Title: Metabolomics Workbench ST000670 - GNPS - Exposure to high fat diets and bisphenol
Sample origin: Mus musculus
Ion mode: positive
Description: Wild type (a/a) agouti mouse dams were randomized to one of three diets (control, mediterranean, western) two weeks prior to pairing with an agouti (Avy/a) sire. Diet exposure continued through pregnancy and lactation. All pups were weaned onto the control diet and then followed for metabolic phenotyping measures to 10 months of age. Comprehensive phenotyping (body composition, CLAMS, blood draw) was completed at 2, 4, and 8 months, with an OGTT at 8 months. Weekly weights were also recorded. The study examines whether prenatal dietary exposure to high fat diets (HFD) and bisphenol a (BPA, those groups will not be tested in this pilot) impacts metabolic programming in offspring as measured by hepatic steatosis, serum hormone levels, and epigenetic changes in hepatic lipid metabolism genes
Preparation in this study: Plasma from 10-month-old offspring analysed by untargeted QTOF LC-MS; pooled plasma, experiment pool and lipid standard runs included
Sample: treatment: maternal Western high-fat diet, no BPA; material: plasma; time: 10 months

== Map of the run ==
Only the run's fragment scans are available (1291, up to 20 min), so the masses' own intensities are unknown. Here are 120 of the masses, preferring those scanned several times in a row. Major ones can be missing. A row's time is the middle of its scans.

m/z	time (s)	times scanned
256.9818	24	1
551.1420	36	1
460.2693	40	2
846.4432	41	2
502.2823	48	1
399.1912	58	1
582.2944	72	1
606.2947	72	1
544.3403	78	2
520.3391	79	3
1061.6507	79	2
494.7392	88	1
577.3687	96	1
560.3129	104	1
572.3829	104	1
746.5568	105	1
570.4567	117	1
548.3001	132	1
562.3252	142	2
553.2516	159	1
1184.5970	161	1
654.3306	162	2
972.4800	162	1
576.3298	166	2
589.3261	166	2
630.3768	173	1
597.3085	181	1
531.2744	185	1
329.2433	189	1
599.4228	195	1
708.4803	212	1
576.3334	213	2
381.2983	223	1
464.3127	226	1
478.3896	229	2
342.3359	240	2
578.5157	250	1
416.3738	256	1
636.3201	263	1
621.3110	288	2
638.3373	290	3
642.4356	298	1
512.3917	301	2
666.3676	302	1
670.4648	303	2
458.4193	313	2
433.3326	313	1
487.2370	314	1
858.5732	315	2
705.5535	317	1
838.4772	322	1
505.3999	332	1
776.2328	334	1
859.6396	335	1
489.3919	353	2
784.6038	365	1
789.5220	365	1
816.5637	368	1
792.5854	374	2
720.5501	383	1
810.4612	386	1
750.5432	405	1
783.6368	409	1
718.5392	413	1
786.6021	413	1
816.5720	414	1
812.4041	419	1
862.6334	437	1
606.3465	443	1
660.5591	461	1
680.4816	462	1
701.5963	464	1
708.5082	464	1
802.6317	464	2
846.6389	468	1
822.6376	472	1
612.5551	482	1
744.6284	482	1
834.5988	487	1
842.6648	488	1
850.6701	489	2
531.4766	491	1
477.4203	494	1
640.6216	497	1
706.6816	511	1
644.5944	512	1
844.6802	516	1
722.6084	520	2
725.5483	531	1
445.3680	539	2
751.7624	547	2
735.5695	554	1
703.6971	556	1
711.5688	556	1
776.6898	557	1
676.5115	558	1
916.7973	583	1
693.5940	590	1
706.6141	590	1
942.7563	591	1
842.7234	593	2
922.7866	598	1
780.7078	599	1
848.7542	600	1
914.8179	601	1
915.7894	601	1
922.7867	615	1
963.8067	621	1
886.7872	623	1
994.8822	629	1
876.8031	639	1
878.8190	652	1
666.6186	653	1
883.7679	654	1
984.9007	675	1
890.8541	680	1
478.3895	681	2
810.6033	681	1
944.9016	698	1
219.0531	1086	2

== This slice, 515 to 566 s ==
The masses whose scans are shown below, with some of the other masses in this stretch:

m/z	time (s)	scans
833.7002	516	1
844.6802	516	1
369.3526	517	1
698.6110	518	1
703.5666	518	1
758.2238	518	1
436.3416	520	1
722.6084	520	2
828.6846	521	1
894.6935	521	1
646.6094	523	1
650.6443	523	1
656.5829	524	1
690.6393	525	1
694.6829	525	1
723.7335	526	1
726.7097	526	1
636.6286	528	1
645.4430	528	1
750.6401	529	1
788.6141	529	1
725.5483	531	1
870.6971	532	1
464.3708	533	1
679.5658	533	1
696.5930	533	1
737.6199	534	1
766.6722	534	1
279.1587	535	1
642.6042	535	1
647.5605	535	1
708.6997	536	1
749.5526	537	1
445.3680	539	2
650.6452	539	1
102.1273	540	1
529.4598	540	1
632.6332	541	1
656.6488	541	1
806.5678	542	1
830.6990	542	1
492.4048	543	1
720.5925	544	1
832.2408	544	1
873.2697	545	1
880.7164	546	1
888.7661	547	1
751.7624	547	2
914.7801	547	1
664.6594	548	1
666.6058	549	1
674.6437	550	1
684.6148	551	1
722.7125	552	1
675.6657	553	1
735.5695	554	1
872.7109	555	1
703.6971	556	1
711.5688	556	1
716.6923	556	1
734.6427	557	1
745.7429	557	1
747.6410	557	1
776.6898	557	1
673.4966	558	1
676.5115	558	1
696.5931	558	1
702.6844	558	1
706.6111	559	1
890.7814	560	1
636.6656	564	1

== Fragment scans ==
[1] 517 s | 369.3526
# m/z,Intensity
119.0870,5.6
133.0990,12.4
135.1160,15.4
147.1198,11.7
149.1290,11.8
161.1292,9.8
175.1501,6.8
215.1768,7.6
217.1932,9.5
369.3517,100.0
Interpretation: Tentative composition C27H45+.

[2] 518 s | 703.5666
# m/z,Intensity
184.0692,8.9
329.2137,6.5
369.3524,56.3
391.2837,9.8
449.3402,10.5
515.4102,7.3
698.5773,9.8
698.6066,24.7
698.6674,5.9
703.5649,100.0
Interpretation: C45H76NaO4+; most likely C45H76O4 as [M+Na]+. No structure assigned. A better scan would help confirm this. (p = 0.73).
Fragment ions:
369.3524: C27H45+
703.5649: C45H76NaO4+ (precursor)

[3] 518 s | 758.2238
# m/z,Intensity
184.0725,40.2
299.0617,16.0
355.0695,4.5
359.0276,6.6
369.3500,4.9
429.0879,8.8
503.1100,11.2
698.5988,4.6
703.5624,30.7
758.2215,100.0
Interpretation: Reads as siloxane background ion. (p = 0.95)

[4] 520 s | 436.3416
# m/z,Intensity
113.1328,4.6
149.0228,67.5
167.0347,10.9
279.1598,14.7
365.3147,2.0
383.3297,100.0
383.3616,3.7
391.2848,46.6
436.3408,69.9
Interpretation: Tentative composition C26H46NO4+. (p = 0.51).
Fragment ions:
113.1328: C8H17+
149.0228: C8H5O3+
167.0347: C8H7O4+
279.1598: C16H23O4+
391.2848: C24H39O4+ loss of C2H7N
436.3408: C26H46NO4+ (precursor)

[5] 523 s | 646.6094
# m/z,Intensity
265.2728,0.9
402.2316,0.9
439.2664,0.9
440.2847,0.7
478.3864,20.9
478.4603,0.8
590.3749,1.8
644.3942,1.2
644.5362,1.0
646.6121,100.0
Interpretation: The ion is C40H81NNaO3+. This ion alone may not settle the call.

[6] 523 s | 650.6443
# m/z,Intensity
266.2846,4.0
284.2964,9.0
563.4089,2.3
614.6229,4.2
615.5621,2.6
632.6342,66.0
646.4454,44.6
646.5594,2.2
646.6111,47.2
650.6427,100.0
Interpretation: The ion is C42H84NO3+. A better scan would help confirm this.

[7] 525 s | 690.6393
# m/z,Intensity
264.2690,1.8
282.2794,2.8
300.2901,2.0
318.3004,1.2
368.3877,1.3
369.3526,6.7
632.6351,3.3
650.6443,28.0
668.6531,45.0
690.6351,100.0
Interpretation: Reads as inorganic or metal-containing ion. (p = 0.80)

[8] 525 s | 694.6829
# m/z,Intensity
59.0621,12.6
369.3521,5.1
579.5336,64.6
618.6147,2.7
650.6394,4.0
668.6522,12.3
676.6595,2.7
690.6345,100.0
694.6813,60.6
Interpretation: Reads as inorganic or metal-containing ion. (p = 0.80)

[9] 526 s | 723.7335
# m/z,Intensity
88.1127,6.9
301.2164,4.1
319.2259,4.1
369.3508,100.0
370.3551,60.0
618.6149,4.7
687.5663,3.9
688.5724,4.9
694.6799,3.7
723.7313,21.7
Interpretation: Ranked ion formulas (unconfirmed): C46H95N2O3+, score 0.59. If right, neutral C46H94N2O3, [M+H]+. If C46H95N2O3+: assigned product ions: 369.3508 C27H45+, 88.1127 C5H14N+. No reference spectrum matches.

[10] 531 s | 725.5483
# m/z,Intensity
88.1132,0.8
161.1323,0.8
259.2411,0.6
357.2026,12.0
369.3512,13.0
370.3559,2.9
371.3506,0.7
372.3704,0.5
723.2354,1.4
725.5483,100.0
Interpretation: Tentatively CCCCCC(O)C=CC1C(=O)C=CC1CC=CCCCC(=O)OC1CCC2(C)C(=CCC3C2CCC2(C)C(C(C)CCCC(C)C)CCC32)C1 (C47H74O4, [M+Na]+). (p = 0.69).
Fragment ions:
161.1323: C12H17+
357.2026: C20H30NaO4+
371.3506: C23H47O3+
725.5483: C47H74NaO4+ (precursor)
Possible structures for C47H74O4 [M+Na]+ (probability):
CCCCCC(O)C=CC1C(=O)C=CC1CC=CCCCC(=O)OC1CCC2(C)C(=CCC3C2CCC2(C)C(C(C)CCCC(C)C)CCC32)C1: 0.69
none of these: 0.31

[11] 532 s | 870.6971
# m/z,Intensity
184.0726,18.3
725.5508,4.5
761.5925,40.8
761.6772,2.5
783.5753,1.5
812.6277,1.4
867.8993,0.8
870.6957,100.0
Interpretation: Probably PC 42:2, C50H96NO8P, as [M+H]+. (p = 0.81).
Fragment ions:
184.0726: C5H15NO4P+
725.5508: C42H78O7P+
761.6772: C45H94O6P+
870.6957: C50H97NO8P+ (precursor)

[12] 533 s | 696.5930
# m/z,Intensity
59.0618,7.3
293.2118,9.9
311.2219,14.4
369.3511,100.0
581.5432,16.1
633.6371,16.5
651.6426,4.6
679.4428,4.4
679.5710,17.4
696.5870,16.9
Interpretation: C45H78NO4+; most likely C45H74O4 as [M+NH4]+. No structure assigned. (p = 0.90). Class: Steroids and steroid derivatives. A better scan would help confirm this.
Fragment ions:
293.2118: C18H29O3+
311.2219: C18H31O4+
369.3511: C27H45+
696.5870: C45H78NO4+ (precursor)

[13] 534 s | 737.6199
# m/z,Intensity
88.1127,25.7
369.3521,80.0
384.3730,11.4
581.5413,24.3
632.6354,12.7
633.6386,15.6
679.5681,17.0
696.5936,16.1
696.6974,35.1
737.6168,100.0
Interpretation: Tentative composition C47H81N2O4+. This ion alone may not settle the call. (p = 0.77).
Fragment ions:
88.1127: C5H14N+
369.3521: C27H45+
581.5413: C39H69N2O+
679.5681: C45H75O4+ loss of C2H6N2
696.5936: C45H78NO4+ loss of C2H3N
737.6168: C47H81N2O4+ (precursor)

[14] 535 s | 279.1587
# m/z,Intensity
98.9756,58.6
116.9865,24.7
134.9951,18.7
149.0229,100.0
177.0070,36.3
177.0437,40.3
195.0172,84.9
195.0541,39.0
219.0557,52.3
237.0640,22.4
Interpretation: C16H23O4+; most likely C16H22O4 as [M+H]+. No structure assigned. Some main peaks are unassigned, so the spectrum may be mixed.

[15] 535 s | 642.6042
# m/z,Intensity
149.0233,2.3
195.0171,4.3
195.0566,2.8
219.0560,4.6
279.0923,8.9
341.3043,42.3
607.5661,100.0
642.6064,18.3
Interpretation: diacylglycerol; DG 18:0_18:0; C39H76O5; [M+NH4]+.
Fragment ions:
341.3043: C21H41O3+
607.5661: C39H75O4+ loss of H2O + NH3
642.6064: C39H80NO5+ (precursor)

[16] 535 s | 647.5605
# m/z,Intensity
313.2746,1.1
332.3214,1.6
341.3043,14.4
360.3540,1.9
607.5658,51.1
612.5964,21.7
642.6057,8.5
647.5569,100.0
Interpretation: Elutes with scan 15, and the two masses fit one molecule, C39H76O5, as [M+NH4]+ there and [M+Na]+ here. That would make the ion C39H76NaO5+.
Fragment ions:
341.3043: C21H41O3+
647.5569: C39H76NaO5+ (precursor)

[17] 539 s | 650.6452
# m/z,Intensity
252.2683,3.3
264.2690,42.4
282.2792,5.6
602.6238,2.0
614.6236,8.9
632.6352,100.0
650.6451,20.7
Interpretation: Fragments are those of a ceramide. Mass fits Cer 18:1;O2/24:0, C42H83NO3, as [M+H]+.
Fragment ions:
264.2690: C18H34N+
282.2792: C18H36NO+
614.6236: C42H80NO+ loss of 2 H2O
632.6352: C42H82NO2+ loss of H2O
650.6451: C42H84NO3+ (precursor)

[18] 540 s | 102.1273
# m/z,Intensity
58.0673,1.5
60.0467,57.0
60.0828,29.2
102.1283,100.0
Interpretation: Tentative composition C6H16N+.

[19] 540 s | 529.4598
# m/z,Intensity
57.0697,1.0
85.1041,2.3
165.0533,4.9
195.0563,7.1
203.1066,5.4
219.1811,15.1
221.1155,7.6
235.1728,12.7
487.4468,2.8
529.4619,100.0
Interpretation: Precursor loses C2H2O to 487.4468. Low-mass fragments fit 57.0697 C4H9+. No formula scored well. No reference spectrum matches.

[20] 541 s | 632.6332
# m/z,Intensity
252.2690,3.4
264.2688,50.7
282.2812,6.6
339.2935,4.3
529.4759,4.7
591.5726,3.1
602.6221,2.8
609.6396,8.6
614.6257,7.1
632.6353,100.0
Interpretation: Comes out with scan 17, and together they fit one molecule, C42H83NO3, as [M+H]+ there and [M+H-H2O]+ here. That would make the ion C42H82NO2+.
Fragment ions:
252.2690: C17H34N+
264.2688: C18H34N+
602.6221: C41H80NO+ loss of CH2O
614.6257: C42H80NO+ loss of H2O
632.6353: C42H82NO2+ (precursor)

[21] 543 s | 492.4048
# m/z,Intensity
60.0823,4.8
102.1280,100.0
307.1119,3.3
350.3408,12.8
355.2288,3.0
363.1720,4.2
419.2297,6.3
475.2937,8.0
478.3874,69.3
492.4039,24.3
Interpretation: Tentative composition C30H54NO4+. (p = 0.50).
Fragment ions:
102.1280: C6H16N+
350.3408: C23H44NO+
478.3874: C29H52NO4+ loss of CH2
492.4039: C30H54NO4+ (precursor)

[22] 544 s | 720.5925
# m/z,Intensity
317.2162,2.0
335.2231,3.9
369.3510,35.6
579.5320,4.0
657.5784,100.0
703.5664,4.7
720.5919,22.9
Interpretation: Tentative composition C47H78NO4+. A better scan would help confirm this.

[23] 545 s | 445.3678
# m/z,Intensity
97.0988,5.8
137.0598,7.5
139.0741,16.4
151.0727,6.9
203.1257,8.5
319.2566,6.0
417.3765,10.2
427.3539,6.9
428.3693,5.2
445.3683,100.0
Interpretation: Tentative composition C29H49O3+. A better scan would help confirm this.

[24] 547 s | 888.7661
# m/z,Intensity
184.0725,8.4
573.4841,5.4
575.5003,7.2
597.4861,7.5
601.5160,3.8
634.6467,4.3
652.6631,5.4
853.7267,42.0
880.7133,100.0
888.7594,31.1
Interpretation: The ion is C55H102NO7+. Some main peaks are unassigned, so the spectrum may be mixed.

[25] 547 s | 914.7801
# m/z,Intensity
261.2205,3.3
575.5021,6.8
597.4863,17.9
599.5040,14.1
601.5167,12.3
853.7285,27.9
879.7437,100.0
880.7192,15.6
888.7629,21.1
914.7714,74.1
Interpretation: Precursor loses H2O + NH3 to 879.7437. No formula scored well. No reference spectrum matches.

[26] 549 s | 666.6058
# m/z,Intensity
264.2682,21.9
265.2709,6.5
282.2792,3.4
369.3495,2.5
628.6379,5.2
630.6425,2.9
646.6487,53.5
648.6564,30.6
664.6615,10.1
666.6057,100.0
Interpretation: Tentative composition C41H80NO5+. This ion alone may not settle the call.

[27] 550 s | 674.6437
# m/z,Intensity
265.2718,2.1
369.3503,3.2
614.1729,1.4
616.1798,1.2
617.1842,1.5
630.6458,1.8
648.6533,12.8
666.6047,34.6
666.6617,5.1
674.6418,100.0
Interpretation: Tentative composition C42H85NNaO3+. A better scan would help confirm this.

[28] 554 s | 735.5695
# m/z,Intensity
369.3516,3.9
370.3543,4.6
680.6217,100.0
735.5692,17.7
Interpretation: The ion is C49H76NaO3+. This ion alone may not settle the call. Some main peaks are unassigned, so the spectrum may be mixed.

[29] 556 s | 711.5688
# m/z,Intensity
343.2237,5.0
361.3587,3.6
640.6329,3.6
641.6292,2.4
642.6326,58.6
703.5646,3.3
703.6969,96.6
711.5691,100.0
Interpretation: Tentative composition C47H76NaO3+. A better scan would help confirm this. Some main peaks are unassigned, so the spectrum may be mixed.

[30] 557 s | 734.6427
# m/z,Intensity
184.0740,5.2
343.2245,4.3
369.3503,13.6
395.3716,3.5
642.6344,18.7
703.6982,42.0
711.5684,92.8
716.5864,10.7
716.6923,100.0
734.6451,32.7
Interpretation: The ion is C49H84NO3+. A better scan would help confirm this. Some main peaks are unassigned, so the spectrum may be mixed.

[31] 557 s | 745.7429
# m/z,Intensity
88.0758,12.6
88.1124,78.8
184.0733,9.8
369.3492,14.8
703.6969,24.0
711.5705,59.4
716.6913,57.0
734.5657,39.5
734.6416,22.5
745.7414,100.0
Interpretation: Precursor loses C3H6 to 703.6969. Low-mass fragments fit 88.1124 C5H14N+, 88.0758 C4H10NO+. No formula scored well. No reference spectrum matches.

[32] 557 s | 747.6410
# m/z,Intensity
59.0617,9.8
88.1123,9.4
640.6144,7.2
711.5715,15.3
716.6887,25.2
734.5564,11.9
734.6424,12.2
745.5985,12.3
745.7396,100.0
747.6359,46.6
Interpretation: The ion is C49H83N2O3+. This ion alone may not settle the call. Some main peaks are unassigned, so the spectrum may be mixed.

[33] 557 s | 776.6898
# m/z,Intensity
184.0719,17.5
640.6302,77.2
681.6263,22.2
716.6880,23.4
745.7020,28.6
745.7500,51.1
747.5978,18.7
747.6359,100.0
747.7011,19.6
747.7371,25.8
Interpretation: No formula scored well. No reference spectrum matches.

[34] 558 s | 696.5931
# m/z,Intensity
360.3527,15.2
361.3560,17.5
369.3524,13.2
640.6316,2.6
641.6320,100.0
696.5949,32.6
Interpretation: The ion is C45H78NO4+. A better scan would help confirm this. Some main peaks are unassigned, so the spectrum may be mixed.

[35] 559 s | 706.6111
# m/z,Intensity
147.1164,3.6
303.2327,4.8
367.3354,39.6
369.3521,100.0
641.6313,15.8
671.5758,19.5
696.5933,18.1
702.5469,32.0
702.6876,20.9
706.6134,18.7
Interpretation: [M+NH4]+ of CE 20:4;O, C47H76O3. (p = 0.93).
Fragment ions:
303.2327: C20H31O2+
367.3354: C27H43+
369.3521: C27H45+
671.5758: C47H75O2+ loss of H2O + NH3
706.6134: C47H80NO3+ (precursor)

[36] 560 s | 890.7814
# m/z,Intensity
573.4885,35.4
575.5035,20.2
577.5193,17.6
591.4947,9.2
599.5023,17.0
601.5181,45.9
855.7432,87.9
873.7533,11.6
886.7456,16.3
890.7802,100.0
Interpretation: C55H104NO7+; most likely C55H100O7 as [M+NH4]+. No structure assigned. (p = 0.96).
Fragment ions:
573.4885: C37H65O4+
575.5035: C37H67O4+
577.5193: C37H69O4+
601.5181: C39H69O4+
855.7432: C55H99O6+ loss of H2O + NH3
873.7533: C55H101O7+ loss of NH3
890.7802: C55H104NO7+ (precursor)

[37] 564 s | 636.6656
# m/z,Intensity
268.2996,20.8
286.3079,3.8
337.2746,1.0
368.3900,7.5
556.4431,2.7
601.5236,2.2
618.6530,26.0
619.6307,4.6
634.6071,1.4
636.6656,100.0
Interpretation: [M+H]+ of C42H85NO2; a weak lead is N-[(2S,3R)-3-hydroxyoctadecan-2-yl]tetracosanamide, CCCCCCCCCCCCCCCCCCCCCCCC(=O)NC(C)C(O)CCCCCCCCCCCCCCC or something close to it. (p = 0.52).
Fragment ions:
268.2996: C18H38N+
368.3900: C24H50NO+
618.6530: C42H84NO+ loss of H2O
636.6656: C42H86NO2+ (precursor)

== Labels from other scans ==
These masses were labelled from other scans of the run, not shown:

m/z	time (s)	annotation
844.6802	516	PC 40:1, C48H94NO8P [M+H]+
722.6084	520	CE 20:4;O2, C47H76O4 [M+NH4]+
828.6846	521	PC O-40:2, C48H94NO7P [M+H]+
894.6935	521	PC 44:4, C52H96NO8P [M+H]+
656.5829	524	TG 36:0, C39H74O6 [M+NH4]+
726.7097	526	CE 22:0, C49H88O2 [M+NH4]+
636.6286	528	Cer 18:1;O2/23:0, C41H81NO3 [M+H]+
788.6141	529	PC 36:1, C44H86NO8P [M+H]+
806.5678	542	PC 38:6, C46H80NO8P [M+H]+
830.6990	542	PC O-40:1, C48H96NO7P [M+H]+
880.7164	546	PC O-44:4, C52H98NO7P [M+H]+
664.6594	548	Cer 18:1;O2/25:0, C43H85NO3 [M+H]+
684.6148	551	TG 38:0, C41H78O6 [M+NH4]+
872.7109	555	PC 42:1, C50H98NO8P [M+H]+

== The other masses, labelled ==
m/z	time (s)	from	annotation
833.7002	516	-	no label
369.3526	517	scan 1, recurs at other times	tentatively C27H45+ (perhaps background, or a peak's tail)
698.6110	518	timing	probably [M+NH4]+ of the molecule that gives 703.5666 (C45H76O4)
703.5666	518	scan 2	probably C45H76O4 [M+Na]+
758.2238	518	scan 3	probably a siloxane background ion
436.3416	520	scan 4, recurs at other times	tentatively C26H46NO4+ (perhaps background, or a peak's tail)
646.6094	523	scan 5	probably C40H81NNaO3+
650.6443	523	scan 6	probably C42H84NO3+
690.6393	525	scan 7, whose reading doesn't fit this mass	no label
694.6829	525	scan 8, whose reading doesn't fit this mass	no label
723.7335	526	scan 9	no label
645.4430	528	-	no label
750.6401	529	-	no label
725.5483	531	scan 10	tentatively CCCCCC(O)C=CC1C(=O)C=CC1CC=CCCCC(=O)OC1CCC2(C)C(=CCC3C2CCC2(C)C(C(C)CCCC(C)C)CCC32)C1, C47H74O4 [M+Na]+
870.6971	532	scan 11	likely PC 42:2, C50H96NO8P [M+H]+
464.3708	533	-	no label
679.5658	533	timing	probably [M+H]+ of the molecule that gives 696.5930 (C45H74O4)
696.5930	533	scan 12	probably C45H74O4 [M+NH4]+
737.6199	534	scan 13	tentatively C47H81N2O4+
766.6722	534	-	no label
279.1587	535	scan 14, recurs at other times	probably C16H22O4 [M+H]+ (the spectrum may be mixed) (perhaps background, or a peak's tail)
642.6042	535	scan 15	DG 18:0_18:0, C39H76O5 [M+NH4]+
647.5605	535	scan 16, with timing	probably [M+Na]+ of the molecule that gives 642.6042 (DG 18:0_18:0)
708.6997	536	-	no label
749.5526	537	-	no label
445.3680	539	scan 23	tentatively C29H49O3+
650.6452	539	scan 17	Cer 18:1;O2/24:0, C42H83NO3 [M+H]+
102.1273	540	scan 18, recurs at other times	tentatively C6H16N+ (perhaps background, or a peak's tail)
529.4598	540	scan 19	no label
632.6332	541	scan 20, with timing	probably [M+H-H2O]+ of the molecule that gives 650.6452 (Cer 18:1;O2/24:0)
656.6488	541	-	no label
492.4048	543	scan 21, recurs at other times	tentatively C30H54NO4+ (perhaps background, or a peak's tail)
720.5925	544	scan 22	tentatively C47H78NO4+
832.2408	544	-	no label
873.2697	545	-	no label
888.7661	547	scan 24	probably C55H102NO7+ (the spectrum may be mixed)
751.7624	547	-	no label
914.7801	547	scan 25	no label
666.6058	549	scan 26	tentatively C41H80NO5+
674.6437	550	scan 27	tentatively C42H85NNaO3+
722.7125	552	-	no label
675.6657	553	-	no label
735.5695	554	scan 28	probably C49H76NaO3+ (the spectrum may be mixed)
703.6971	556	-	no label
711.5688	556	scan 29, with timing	probably [M+Na]+ of the molecule that gives 706.6111 (CE 20:4;O)
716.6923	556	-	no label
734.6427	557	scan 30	probably C49H84NO3+ (the spectrum may be mixed)
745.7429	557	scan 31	no label
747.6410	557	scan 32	probably C49H83N2O3+ (the spectrum may be mixed)
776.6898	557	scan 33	no label
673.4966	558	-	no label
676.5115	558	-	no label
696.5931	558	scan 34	probably C45H78NO4+ (the spectrum may be mixed)
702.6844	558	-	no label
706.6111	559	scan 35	CE 20:4;O, C47H76O3 [M+NH4]+
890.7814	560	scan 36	probably C55H100O7 [M+NH4]+
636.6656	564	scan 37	tentatively N-[(2S,3R)-3-hydroxyoctadecan-2-yl]tetracosanamide or an isomer, C42H85NO2 [M+H]+

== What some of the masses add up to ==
- At 518 s, 2 masses probably come from one molecule, C45H76O4: 703.5666 [M+Na]+ and 698.6110 [M+NH4]+.
- At 533 s, 2 masses probably come from one molecule, C45H74O4: 696.5930 [M+NH4]+ and 679.5658 [M+H]+.
- At 535 s, 2 masses probably come from one molecule, DG 18:0_18:0 (C39H76O5): 642.6042 [M+NH4]+ and 647.5605 [M+Na]+.
- At 539 s, 2 masses probably come from one molecule, Cer 18:1;O2/24:0 (C42H83NO3): 650.6452 [M+H]+ and 632.6332 [M+H-H2O]+.
- At 559 s, 2 masses probably come from one molecule, CE 20:4;O (C47H76O3): 706.6111 [M+NH4]+ and 711.5688 [M+Na]+.